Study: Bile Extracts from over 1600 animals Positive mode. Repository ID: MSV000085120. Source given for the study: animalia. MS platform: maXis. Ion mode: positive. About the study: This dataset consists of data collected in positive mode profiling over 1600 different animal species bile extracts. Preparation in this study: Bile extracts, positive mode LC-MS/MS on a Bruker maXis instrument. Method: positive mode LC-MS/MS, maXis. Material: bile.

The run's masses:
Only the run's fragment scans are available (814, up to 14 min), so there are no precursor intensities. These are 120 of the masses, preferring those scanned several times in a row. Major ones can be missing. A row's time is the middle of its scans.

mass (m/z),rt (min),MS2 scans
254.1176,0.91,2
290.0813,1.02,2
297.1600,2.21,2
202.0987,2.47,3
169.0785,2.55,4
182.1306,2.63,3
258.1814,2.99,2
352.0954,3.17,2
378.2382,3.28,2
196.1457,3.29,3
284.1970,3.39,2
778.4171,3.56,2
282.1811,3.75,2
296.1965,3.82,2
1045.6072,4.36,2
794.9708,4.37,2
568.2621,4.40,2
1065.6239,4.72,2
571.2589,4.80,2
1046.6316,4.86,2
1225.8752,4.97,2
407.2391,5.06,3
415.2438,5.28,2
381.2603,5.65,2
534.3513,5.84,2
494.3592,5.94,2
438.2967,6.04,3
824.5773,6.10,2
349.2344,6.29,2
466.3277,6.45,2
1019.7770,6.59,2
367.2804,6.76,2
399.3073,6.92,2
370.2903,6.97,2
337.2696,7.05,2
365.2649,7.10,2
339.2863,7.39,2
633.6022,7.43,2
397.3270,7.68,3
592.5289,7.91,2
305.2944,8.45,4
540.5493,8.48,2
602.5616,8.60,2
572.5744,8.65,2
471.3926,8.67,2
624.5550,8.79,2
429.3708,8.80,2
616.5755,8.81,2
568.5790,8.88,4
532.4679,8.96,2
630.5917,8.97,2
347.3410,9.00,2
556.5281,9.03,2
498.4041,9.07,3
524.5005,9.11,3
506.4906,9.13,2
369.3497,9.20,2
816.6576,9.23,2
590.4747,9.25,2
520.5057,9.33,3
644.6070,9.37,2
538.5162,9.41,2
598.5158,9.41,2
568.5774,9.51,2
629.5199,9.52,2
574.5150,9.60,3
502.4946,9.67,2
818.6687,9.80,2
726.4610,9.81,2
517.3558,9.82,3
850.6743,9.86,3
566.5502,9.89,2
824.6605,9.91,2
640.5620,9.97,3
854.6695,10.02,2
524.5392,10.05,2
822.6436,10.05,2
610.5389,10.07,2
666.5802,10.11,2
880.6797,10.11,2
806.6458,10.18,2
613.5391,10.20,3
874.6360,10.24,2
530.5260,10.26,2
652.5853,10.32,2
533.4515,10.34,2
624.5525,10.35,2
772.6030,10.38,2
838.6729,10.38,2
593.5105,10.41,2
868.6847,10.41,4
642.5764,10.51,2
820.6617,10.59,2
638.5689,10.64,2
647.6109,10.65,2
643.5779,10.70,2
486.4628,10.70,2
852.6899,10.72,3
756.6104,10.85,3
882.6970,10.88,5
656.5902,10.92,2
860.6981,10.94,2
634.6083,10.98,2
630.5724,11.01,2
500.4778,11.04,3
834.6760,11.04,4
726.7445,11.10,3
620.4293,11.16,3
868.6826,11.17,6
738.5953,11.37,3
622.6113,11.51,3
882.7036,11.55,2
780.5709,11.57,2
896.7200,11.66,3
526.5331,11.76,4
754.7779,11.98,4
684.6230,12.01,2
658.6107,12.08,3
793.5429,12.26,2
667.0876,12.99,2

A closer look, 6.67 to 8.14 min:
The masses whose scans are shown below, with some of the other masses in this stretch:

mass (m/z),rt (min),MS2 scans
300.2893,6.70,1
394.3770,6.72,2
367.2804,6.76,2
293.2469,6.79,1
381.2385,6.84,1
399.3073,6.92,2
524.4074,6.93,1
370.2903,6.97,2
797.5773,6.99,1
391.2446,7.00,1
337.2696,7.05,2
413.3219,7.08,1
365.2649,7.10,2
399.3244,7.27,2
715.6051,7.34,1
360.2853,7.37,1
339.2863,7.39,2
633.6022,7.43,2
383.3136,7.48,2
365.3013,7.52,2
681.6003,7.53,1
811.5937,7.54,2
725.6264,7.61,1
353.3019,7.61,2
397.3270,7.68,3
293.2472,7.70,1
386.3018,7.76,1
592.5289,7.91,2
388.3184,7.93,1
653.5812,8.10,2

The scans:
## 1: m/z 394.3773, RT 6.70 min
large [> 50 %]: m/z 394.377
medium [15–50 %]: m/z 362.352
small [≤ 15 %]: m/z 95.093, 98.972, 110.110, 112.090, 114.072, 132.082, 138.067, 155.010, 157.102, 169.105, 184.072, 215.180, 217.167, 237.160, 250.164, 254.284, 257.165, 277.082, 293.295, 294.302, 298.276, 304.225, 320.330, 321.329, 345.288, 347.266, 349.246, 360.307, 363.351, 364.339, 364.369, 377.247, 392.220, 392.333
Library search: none. Candidate ion formulas, none certain: C24H48N3O+, score 0.22. Neutral losses: CH4O to 362.352.

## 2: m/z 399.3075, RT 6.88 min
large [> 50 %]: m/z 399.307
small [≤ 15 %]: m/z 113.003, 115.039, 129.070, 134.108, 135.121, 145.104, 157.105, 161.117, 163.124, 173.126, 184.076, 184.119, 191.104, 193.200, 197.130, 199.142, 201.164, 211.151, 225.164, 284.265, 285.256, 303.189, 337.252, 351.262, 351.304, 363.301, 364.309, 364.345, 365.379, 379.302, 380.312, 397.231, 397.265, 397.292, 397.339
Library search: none. No confident formula. Neutral losses: HF to 379.302, CH4S to 351.304.

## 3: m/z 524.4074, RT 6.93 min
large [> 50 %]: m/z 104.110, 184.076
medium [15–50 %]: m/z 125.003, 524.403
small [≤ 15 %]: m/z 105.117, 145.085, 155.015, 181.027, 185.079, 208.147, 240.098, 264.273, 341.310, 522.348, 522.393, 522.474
Tentative composition C27H59NO6P+. A better scan would help confirm this.

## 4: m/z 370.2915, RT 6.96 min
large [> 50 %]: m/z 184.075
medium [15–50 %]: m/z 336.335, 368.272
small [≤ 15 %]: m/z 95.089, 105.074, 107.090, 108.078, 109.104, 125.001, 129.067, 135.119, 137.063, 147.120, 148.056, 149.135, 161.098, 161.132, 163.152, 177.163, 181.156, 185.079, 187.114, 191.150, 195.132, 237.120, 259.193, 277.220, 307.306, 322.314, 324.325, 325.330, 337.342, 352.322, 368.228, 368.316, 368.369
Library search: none. Candidate ion formulas, none certain: C21H40NO4+, score 0.12.

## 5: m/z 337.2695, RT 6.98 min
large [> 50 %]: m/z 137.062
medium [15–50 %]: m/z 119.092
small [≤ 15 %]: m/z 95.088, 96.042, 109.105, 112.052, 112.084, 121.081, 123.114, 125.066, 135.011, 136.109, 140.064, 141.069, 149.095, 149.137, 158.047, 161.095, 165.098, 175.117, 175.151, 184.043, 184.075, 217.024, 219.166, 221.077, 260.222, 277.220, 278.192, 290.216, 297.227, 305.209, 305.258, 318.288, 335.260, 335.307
Tentative composition C21H37O3+. A better scan would help confirm this. Much of the strong signal is not assigned to this ion.

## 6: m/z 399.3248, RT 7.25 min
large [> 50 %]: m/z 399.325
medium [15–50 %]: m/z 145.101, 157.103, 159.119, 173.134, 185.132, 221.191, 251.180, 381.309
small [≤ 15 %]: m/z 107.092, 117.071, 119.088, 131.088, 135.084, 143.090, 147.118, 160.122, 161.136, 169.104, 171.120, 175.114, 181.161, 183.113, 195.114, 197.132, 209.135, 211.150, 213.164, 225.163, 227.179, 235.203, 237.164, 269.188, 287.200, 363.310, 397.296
Tentative composition C27H43O2+.

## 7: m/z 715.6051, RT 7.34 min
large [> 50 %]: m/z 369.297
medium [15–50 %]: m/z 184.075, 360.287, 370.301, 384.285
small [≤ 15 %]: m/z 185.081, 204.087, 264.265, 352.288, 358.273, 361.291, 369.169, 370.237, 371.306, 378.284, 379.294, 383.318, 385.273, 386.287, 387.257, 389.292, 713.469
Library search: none. Candidate ion formulas, none certain: C41H84N2O5P+, score 0.08.

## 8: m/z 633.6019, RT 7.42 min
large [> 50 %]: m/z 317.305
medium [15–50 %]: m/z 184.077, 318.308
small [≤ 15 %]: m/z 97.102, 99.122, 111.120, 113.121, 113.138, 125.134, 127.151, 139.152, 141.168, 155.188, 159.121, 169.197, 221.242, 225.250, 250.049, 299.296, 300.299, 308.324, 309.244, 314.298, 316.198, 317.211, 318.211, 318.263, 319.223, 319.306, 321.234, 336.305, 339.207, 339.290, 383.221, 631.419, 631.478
Tentative composition C38H81O6+. Another ion of the same compound would help confirm this. Estimated probability 0.75.
Peak assignments: m/z 339.290 C21H39O3+; m/z 317.305 C19H41O3+; m/z 299.296 C19H39O2+

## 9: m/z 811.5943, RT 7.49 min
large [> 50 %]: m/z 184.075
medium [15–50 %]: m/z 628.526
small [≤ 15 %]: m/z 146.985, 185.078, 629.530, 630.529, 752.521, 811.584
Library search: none. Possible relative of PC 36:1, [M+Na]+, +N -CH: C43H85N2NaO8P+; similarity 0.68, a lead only. No confident formula.

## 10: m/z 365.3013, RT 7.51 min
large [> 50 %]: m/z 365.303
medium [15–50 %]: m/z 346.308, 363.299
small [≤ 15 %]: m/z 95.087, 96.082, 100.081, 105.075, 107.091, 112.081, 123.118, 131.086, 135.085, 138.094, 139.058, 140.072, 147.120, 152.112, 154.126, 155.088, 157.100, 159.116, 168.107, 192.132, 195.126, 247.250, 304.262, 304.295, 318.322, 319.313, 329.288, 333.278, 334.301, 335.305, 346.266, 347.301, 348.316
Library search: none. No confident formula. Neutral losses: CH4O to 333.278. Small ions: 140.072 C7H10NO2+, 131.086 C10H11+, 123.118 C9H15+, 96.082 C6H10N+, 95.087 C7H11+.

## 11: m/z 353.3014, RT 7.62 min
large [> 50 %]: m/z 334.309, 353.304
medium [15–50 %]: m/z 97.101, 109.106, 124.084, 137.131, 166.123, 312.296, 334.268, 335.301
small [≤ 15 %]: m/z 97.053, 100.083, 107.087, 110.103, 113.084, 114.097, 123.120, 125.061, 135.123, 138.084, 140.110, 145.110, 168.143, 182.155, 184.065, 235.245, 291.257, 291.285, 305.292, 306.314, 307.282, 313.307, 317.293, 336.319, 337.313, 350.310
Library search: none. No confident formula. Small ions: 107.087 C8H11+, 97.101 C7H13+.

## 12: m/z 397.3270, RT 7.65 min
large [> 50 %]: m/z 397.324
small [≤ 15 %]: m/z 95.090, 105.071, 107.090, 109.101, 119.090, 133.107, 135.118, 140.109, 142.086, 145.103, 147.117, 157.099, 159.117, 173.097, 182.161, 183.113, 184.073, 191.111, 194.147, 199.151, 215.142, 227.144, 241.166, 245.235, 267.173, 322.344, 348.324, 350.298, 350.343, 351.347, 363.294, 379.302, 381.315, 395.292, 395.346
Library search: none. No confident formula. Small ions: 140.109 C8H14NO+, 135.118 C10H15+.

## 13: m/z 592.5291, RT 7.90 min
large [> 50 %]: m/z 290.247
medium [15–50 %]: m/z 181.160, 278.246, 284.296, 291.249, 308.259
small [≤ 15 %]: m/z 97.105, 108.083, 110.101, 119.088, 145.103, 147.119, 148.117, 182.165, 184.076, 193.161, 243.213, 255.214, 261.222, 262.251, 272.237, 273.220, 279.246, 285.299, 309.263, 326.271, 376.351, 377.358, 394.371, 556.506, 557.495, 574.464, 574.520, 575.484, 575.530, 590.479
A weak lead: Cer 37:3;O3, C37H69NO4, [M+H]+. Estimated probability 0.79.
Peak assignments: m/z 574.520 C37H68NO3+ loss of H2O; m/z 557.495 C37H65O3+ loss of H2O + NH3; m/z 556.506 C37H66NO2+ loss of 2 H2O; m/z 394.371 C25H48NO2+ loss of C12H22O2; m/z 308.259 C19H34NO2+; m/z 290.247 C19H32NO+; m/z 284.296 C18H38NO+; m/z 278.246 C18H32NO+; m/z 273.220 C19H29O+; m/z 272.237 C19H30N+; m/z 262.251 C18H32N+; m/z 261.222 C18H29O+; m/z 243.213 C18H27+; m/z 181.160 C12H21O+; m/z 147.119 C11H15+

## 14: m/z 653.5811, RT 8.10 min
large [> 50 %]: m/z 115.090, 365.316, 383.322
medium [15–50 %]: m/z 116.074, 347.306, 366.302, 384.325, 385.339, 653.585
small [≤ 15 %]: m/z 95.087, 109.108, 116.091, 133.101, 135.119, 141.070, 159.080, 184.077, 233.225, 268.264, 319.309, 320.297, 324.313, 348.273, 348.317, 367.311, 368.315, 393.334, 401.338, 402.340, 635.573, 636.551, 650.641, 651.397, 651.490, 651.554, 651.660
Composition C39H77N2O5+; not identified further.

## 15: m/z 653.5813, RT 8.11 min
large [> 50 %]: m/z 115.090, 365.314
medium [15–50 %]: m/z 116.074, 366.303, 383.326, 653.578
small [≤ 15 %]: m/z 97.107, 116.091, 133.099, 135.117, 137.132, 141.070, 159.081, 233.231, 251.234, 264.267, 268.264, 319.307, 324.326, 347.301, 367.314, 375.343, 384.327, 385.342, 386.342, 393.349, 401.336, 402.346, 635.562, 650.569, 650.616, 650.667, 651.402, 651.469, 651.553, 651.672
Composition C39H77N2O5+; not identified further. Estimated probability 0.99. Likely class: Carboxylic acids and derivatives.
Peak assignments: m/z 653.578 C39H77N2O5+ (precursor); m/z 401.336 C22H45N2O4+; m/z 393.349 C24H45N2O2+; m/z 385.342 C22H45N2O3+; m/z 383.326 C22H43N2O3+; m/z 366.303 C22H40NO3+; m/z 365.314 C22H41N2O2+; m/z 324.326 C21H42NO+; m/z 268.264 C17H34NO+; m/z 159.081 C11H11O+; m/z 141.070 C11H9+

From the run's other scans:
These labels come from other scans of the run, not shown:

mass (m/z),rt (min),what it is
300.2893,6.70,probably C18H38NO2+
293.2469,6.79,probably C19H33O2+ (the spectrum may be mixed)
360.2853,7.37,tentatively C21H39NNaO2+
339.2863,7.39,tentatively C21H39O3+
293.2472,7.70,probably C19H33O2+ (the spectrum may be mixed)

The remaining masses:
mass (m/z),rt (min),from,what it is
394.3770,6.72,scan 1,unknown
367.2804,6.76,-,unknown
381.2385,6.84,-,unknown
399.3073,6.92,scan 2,unknown
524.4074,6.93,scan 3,tentatively C27H59NO6P+
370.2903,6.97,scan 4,unknown
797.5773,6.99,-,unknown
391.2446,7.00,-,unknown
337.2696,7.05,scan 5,tentatively C21H37O3+ (the spectrum may be mixed)
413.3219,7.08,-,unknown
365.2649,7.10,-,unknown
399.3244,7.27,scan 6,tentatively C27H43O2+
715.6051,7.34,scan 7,unknown
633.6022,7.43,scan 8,tentatively C38H81O6+
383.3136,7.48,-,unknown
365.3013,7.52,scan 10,unknown
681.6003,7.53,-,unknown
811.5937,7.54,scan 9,unknown
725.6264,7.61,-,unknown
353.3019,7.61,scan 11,unknown
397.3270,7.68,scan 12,unknown
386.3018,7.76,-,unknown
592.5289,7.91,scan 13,"tentatively Cer 37:3;O3, C37H69NO4 [M+H]+"
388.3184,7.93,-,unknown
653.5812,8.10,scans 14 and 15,probably C39H77N2O5+